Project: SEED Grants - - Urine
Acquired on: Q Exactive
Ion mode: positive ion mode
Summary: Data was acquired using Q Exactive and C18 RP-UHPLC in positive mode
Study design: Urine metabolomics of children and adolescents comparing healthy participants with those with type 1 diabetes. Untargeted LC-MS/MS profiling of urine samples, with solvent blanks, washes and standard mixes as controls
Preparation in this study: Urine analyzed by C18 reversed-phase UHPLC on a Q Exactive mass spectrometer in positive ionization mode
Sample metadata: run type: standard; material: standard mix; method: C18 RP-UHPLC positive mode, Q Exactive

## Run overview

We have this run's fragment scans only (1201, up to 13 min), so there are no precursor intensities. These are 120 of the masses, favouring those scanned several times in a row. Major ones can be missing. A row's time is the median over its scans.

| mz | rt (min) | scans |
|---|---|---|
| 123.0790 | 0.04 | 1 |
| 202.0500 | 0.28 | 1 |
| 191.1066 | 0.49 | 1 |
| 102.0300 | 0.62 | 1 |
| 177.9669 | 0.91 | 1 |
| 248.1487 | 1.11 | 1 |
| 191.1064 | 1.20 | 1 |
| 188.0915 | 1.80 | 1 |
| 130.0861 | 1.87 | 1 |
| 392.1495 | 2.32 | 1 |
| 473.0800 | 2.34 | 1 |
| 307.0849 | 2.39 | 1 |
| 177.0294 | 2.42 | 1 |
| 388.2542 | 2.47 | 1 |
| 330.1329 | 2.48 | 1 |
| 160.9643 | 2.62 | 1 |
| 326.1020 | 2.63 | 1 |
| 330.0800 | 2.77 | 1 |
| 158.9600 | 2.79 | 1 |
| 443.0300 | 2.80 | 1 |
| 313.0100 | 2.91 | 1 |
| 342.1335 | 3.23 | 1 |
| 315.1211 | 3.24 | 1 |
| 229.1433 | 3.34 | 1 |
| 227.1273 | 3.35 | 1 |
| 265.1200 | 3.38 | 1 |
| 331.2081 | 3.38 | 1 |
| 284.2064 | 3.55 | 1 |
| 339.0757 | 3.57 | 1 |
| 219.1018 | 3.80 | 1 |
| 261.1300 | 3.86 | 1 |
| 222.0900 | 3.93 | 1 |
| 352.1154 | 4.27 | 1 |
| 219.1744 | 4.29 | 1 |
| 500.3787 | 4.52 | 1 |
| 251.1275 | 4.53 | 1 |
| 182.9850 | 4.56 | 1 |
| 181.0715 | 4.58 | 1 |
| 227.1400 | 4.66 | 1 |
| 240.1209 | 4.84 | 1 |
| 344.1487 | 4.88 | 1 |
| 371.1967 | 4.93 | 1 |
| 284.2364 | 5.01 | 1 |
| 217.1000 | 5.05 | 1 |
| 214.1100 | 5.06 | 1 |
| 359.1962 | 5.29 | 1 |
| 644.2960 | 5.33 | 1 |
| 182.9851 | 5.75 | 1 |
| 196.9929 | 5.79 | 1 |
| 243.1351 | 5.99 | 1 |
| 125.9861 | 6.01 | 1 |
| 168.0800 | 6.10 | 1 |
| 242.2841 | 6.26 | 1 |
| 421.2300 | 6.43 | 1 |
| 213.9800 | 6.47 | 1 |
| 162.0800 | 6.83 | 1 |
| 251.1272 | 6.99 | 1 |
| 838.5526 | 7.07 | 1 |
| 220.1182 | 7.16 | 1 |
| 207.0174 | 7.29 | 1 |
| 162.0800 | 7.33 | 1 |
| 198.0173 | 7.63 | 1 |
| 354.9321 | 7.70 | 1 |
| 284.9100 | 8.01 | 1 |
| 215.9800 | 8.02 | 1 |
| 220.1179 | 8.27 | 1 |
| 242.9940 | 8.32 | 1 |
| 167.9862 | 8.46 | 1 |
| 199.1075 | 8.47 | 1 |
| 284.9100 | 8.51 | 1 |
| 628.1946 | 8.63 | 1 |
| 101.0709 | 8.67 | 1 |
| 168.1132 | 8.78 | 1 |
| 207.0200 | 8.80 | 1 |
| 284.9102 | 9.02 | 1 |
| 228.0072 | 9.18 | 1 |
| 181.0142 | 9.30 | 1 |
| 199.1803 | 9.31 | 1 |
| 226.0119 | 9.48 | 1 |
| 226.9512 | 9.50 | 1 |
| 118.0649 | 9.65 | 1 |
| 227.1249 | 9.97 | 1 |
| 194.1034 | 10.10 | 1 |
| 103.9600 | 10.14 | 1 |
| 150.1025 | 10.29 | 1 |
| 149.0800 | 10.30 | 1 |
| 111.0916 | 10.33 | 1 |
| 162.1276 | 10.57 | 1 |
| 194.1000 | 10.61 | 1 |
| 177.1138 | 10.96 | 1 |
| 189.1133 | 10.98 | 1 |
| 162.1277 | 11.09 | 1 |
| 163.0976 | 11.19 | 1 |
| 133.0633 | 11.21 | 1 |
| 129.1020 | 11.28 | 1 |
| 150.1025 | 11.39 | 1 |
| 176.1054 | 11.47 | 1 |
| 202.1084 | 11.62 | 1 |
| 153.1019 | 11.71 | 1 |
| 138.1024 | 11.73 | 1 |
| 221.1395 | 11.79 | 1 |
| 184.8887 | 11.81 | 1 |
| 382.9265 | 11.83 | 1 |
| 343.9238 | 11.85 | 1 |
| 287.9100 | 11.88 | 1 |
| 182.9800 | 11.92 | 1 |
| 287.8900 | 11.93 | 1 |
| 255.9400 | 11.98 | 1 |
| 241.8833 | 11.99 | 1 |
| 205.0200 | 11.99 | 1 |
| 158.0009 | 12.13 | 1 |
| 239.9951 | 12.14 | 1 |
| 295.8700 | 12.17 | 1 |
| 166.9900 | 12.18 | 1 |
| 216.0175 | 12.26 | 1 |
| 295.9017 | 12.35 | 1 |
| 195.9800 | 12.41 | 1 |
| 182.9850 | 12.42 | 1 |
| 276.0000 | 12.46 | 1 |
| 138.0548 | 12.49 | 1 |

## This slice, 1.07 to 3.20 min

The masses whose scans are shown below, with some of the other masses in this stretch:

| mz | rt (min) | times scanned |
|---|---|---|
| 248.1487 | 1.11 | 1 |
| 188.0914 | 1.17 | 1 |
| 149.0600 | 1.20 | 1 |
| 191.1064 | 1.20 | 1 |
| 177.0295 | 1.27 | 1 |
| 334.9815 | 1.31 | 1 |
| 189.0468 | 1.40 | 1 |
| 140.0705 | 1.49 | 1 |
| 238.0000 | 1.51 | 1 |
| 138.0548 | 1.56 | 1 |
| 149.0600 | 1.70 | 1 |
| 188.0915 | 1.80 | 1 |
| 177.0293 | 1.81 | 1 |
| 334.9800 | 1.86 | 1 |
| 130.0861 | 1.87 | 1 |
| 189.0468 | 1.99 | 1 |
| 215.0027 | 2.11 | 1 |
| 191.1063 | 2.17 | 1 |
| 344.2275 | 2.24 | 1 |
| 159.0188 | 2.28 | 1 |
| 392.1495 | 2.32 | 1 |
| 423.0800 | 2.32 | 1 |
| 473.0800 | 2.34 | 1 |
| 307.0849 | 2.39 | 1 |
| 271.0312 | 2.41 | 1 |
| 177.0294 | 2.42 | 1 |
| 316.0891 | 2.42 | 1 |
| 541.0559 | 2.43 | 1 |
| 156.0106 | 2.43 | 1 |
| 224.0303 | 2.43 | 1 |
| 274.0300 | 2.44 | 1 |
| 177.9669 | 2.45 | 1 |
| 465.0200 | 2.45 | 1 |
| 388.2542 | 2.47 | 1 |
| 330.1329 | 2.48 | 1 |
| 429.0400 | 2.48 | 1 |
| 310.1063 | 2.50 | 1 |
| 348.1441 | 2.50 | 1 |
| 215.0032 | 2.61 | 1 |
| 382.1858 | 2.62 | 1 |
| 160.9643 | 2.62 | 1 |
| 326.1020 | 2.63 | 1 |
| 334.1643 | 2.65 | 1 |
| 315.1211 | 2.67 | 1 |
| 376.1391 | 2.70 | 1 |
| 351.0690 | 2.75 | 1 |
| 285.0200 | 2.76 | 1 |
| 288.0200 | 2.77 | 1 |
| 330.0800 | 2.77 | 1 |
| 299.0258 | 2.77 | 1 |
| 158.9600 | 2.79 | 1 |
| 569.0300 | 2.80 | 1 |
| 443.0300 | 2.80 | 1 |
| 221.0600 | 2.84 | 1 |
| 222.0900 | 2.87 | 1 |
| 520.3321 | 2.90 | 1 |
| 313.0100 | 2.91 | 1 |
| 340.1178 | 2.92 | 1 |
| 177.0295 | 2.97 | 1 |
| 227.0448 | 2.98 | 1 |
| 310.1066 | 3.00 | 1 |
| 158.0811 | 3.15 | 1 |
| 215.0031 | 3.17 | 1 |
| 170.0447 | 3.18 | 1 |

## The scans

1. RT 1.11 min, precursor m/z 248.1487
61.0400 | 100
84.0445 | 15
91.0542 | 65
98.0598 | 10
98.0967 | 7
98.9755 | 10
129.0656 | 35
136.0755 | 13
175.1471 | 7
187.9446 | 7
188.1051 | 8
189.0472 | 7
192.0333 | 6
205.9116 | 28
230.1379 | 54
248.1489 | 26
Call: Best ion formula, uncertain: C11H22NO5+. The call may need more than this one scan.

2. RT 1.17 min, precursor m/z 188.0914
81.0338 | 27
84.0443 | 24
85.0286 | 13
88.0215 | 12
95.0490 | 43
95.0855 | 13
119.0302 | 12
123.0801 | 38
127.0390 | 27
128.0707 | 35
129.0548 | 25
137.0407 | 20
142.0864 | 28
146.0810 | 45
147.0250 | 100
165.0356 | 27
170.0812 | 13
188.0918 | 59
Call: Best ion formula, uncertain: C8H14NO4+. Confidence 0.82.
Annotated peaks:
- m/z 188.0918 precursor
- m/z 170.0812 C8H12NO3+ (H2O lost)
- m/z 146.0810 C6H12NO3+ (C2H2O lost)
- m/z 142.0864 C7H12NO2+ (CH2O2 lost)
- m/z 129.0548 C6H9O3+ (C2H5NO lost)
- m/z 128.0707 C6H10NO2+ (C2H4O2 lost)
- m/z 127.0390 C6H7O3+ (C2H7NO lost)
- m/z 95.0855 C7H11+ (CH3NO4 lost)
- m/z 95.0490 C6H7O+ (C2H7NO3 lost)
- m/z 85.0286 C4H5O2+
- m/z 84.0443 C4H6NO+
- m/z 81.0338 C5H5O+

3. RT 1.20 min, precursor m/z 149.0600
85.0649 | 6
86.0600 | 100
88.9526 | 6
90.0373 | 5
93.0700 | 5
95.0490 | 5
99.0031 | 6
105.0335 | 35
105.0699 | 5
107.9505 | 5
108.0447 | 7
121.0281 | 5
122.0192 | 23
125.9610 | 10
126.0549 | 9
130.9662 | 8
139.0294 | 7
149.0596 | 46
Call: The ion is C9H9O2+. A better scan would help confirm this.

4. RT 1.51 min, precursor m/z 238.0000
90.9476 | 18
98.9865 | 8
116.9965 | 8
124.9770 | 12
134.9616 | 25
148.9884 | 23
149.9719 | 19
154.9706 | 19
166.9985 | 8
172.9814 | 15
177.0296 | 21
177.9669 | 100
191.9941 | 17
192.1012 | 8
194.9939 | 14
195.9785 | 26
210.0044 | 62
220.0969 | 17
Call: Reads as inorganic or metal-containing ion. Confidence 0.80.

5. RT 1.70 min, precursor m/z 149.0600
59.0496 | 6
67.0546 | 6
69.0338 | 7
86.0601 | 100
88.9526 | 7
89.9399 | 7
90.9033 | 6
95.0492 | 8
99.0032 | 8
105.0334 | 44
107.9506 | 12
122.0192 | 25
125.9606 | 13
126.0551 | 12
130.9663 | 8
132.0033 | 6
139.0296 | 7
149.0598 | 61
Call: The ion is C9H9O2+. A better scan would help confirm this.

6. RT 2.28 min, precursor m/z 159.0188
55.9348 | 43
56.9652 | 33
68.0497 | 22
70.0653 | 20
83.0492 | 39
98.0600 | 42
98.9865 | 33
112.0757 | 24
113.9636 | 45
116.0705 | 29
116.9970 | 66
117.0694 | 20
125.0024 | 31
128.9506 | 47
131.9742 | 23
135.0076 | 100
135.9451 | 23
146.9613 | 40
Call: Small ions: 83.0492 C5H7O+. Formula: undetermined. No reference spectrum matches.

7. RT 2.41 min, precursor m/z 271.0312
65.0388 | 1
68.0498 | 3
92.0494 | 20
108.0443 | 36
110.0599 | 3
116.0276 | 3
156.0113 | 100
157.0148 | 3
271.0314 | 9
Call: C9H10N4O2S2, seen as [M+H]+. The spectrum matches sulfamethizole, Cc1nnc(NS(=O)(=O)c2ccc(N)cc2)s1 (MSI level 2). A positional isomer or stereoisomer could give the same spectrum. Class: Benzene and substituted derivatives.
Annotated peaks:
- m/z 271.0314 precursor
- m/z 156.0113 C6H6NO2S+ (piece *S(=O)(=O)c1ccc(N)cc1)
- m/z 116.0276 C3H6N3S+
- m/z 110.0599 C6H8NO+
- m/z 108.0443 C6H6NO+
- m/z 92.0494 C6H6N+ (piece *c1ccc(N)cc1)
- m/z 68.0498 C4H6N+
- m/z 65.0388 C5H5+

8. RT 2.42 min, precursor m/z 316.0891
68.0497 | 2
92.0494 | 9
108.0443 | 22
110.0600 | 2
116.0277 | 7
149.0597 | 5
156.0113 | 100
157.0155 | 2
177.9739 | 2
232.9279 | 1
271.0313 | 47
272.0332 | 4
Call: Neutral losses: C2H7N to 271.0313. Small ions: 108.0443 C6H6NO+, 92.0494 C6H6N+. Formula: undetermined. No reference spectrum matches.

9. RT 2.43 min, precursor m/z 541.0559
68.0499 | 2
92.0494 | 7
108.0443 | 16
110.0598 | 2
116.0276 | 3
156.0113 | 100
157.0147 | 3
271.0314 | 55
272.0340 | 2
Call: Elutes with scan 7, and together they fit one molecule, C9H10N4O2S2, as [M+H]+ there and [2M+H]+ here. From this scan alone: The ion at 271.0314 would be the monomer if this is a proton-bound dimer. Small ions: 108.0443 C6H6NO+, 92.0494 C6H6N+. Formula: undetermined. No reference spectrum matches.

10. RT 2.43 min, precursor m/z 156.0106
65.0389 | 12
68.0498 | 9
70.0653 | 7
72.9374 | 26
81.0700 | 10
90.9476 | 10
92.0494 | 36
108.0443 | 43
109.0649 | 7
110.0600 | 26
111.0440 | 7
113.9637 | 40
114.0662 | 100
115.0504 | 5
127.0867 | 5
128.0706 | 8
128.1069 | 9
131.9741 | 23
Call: Best ion formula, uncertain: C6H6NO2S+. Much of the strong signal is not assigned to this ion.

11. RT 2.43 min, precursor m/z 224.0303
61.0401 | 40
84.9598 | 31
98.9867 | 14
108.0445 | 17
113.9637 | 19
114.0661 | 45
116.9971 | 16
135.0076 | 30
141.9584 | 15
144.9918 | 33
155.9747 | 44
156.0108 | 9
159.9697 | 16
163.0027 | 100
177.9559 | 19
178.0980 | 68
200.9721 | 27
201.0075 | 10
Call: Formula: undetermined. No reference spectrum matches.

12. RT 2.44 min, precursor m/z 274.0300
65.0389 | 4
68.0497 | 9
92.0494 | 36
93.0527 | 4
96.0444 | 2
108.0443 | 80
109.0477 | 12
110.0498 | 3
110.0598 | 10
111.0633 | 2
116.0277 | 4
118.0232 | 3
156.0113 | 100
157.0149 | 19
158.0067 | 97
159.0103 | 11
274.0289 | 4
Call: Small ions: 68.0497 C4H6N+. Formula: undetermined. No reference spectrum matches.

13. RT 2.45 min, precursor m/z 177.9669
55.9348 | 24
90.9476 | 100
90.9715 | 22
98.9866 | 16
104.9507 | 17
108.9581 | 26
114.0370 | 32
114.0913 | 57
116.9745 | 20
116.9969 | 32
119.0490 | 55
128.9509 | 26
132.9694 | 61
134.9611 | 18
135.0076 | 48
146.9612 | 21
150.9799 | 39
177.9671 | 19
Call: Reads as inorganic or metal-containing ion. Confidence 0.80.

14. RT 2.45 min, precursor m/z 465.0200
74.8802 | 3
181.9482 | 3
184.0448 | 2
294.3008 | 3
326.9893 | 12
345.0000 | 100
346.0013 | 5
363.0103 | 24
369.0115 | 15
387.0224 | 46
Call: Candidate ion formulas, none certain: C13H15N4O11P2+, score 0.17. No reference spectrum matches.

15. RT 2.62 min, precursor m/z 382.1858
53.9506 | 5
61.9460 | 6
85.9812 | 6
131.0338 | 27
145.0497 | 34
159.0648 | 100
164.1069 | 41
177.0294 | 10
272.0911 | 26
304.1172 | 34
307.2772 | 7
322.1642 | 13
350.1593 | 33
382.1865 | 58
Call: Neutral losses: CH4O to 350.1593, C2H4O2 to 322.1642. Small ions: 164.1069 C10H14NO+. Formula: undetermined. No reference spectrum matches.

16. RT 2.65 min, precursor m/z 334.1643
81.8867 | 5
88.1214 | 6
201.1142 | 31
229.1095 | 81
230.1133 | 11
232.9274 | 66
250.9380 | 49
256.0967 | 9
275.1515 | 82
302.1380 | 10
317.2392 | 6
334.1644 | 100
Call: Best ion formula, uncertain: C18H24NO5+. Confidence 0.70.
Annotated peaks:
- m/z 334.1644 precursor
- m/z 302.1380 C17H20NO4+ (CH4O lost)
- m/z 275.1515 C16H21NO3+•
- m/z 256.0967 C15H14NO3+
- m/z 229.1095 C14H15NO2+•
- m/z 201.1142 C13H15NO+•

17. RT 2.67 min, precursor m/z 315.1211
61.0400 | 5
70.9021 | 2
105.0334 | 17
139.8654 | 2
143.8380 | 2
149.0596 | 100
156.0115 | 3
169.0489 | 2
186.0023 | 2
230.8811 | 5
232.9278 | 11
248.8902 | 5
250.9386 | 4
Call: Candidate ion formulas, none certain: C18H19O5+, score 0.34. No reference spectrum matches.

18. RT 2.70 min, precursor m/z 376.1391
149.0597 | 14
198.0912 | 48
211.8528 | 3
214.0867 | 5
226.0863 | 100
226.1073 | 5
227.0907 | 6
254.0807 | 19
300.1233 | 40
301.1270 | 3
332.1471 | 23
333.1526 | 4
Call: Likely formula C19H21NO7 ([M+H]+, ion C19H22NO7+). Confidence 0.89.
Annotated peaks:
- m/z 300.1233 C17H18NO4+ (C2H4O3 lost)
- m/z 254.0807 C15H12NO3+
- m/z 226.1073 C11H16NO4+
- m/z 226.0863 C14H12NO2+
- m/z 214.0867 C13H12NO2+
- m/z 198.0912 C13H12NO+
- m/z 149.0597 C9H9O2+

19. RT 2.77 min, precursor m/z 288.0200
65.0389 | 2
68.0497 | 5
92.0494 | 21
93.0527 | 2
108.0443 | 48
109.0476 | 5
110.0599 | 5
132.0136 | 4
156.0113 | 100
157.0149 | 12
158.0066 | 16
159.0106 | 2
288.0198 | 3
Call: Tentatively Cc1onc(NS(=O)(=O)c2ccc(N)cc2)c1Cl (C10H10ClN3O3S, [M+H]+). Confidence 0.67.
Annotated peaks:
- m/z 288.0198 precursor
- m/z 156.0113 C6H6NO2S+
- m/z 110.0599 C6H8NO+
- m/z 108.0443 C6H6NO+
- m/z 92.0494 C6H6N+
- m/z 68.0497 C4H6N+
Ranked candidates for C10H10ClN3O3S [M+H]+:
- Cc1onc(NS(=O)(=O)c2ccc(N)cc2)c1Cl 0.67
- something else 0.33

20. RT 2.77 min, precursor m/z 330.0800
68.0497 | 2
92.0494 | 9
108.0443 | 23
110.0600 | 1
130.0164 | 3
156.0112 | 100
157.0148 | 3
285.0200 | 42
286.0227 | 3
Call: Small ions: 108.0443 C6H6NO+, 92.0494 C6H6N+. Formula: undetermined. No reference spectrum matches.

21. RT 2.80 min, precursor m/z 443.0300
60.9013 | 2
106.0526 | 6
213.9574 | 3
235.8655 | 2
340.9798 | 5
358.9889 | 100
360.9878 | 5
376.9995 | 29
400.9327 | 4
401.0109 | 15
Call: Candidate ion formulas, none certain: C17H16ClN2O8S+, score 0.28. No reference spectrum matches.

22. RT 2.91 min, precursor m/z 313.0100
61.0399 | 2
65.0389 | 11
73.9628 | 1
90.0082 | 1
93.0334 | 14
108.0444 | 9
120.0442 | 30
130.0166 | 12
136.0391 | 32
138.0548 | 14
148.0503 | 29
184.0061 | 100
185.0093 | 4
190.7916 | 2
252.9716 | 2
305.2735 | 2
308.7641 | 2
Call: Small ions: 108.0444 C6H6NO+, 93.0334 C6H5O+, 65.0389 C5H5+. Formula: undetermined. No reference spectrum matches.

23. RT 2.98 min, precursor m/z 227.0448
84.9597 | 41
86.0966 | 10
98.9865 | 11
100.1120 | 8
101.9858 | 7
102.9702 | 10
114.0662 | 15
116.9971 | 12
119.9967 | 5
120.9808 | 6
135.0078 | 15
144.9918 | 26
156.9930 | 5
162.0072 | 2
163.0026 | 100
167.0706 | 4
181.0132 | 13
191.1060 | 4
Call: Formula: undetermined. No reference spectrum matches.

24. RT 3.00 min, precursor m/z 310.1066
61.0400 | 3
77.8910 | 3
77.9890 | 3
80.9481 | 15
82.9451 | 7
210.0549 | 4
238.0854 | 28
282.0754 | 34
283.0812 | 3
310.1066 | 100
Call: Best ion formula, uncertain: C13H21NNaO4S+. This ion alone may not settle the call.

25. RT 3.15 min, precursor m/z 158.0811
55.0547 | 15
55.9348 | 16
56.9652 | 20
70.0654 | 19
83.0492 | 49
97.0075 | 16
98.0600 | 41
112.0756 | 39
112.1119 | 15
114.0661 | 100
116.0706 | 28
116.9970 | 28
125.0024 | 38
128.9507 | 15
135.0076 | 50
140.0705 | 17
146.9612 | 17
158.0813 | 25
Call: Likely formula C7H11NO3 ([M+H]+, ion C7H12NO3+).

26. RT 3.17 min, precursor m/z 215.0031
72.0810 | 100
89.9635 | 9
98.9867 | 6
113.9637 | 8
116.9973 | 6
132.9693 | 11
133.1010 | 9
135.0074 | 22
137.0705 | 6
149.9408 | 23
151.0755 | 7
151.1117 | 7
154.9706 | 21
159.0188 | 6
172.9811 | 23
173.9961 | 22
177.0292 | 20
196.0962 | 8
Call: Formula: undetermined. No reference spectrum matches.

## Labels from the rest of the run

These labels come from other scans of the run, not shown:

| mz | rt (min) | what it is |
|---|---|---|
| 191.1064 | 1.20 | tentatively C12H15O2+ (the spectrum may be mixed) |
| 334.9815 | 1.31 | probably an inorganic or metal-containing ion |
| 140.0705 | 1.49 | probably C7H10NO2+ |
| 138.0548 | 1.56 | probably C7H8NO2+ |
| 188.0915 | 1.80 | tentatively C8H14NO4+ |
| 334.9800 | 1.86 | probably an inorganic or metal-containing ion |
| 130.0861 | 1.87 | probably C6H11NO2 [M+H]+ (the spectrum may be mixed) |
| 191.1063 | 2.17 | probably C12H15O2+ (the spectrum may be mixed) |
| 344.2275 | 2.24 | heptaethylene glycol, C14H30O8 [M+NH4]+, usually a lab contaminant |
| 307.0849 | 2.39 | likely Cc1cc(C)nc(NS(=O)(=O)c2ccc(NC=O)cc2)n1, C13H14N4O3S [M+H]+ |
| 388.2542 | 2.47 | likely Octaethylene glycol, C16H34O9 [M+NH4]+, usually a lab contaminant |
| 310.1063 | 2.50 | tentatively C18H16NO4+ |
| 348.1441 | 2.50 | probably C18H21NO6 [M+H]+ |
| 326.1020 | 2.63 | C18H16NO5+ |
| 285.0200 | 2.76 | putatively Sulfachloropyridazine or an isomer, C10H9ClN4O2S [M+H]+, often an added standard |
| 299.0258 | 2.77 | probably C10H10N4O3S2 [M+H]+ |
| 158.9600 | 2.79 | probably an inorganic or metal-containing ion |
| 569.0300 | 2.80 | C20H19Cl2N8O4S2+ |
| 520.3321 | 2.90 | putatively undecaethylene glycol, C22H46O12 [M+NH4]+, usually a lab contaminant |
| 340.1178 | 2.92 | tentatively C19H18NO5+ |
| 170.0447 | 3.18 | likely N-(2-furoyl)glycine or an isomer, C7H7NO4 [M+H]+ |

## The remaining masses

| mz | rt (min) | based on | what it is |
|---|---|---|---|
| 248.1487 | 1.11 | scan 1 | tentatively C11H22NO5+ |
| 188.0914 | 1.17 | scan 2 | tentatively C8H14NO4+ |
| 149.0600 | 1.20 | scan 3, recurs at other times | probably C9H9O2+ (perhaps background, or a peak's tail) |
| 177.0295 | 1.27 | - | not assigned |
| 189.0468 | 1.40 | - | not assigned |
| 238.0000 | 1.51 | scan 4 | probably an inorganic or metal-containing ion |
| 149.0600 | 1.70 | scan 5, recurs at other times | probably C9H9O2+ (perhaps background, or a peak's tail) |
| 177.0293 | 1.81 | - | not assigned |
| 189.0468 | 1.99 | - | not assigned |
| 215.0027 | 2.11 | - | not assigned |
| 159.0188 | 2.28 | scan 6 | not assigned |
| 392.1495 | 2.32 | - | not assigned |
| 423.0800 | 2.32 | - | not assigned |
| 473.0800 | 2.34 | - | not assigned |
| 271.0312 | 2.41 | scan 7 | putatively sulfamethizole, C9H10N4O2S2 [M+H]+, often an added standard |
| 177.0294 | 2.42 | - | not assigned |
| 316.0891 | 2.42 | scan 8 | not assigned |
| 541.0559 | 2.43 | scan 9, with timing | probably [2M+H]+ of the molecule that gives 271.0312 (putatively sulfamethizole), often an added standard |
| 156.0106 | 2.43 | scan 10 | tentatively C6H6NO2S+ (the spectrum may be mixed) |
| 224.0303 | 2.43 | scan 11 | not assigned |
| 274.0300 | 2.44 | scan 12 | not assigned |
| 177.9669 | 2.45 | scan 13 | probably an inorganic or metal-containing ion |
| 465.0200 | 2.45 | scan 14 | not assigned |
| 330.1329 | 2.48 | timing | probably [M+H-H2O]+ of the molecule that gives 348.1441 (C18H21NO6) |
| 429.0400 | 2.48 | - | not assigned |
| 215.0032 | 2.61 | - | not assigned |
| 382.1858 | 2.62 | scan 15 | not assigned |
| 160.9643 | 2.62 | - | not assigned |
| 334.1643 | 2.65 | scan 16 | tentatively C18H24NO5+ |
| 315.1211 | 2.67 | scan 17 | not assigned |
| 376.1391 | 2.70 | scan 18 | probably C19H21NO7 [M+H]+ |
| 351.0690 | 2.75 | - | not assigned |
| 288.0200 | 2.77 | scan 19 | tentatively Cc1onc(NS(=O)(=O)c2ccc(N)cc2)c1Cl, C10H10ClN3O3S [M+H]+, often an added standard |
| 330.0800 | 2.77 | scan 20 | not assigned |
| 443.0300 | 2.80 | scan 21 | not assigned |
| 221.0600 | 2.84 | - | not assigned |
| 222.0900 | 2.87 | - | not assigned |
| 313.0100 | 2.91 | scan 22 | not assigned |
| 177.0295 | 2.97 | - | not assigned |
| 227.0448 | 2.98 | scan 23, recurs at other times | not assigned (perhaps background, or a peak's tail) |
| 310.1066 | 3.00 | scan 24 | tentatively C13H21NNaO4S+ |
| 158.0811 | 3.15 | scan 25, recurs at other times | probably C7H11NO3 [M+H]+ (perhaps background, or a peak's tail) |
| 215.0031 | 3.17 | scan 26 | not assigned |

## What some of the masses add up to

- At 2.41 min, 2 masses probably come from one molecule, putatively sulfamethizole (C9H10N4O2S2), often an added standard: 271.0312 [M+H]+ and 541.0559 [2M+H]+.
- At 2.50 min, 2 masses probably come from one molecule, C18H21NO6: 348.1441 [M+H]+ and 330.1329 [M+H-H2O]+.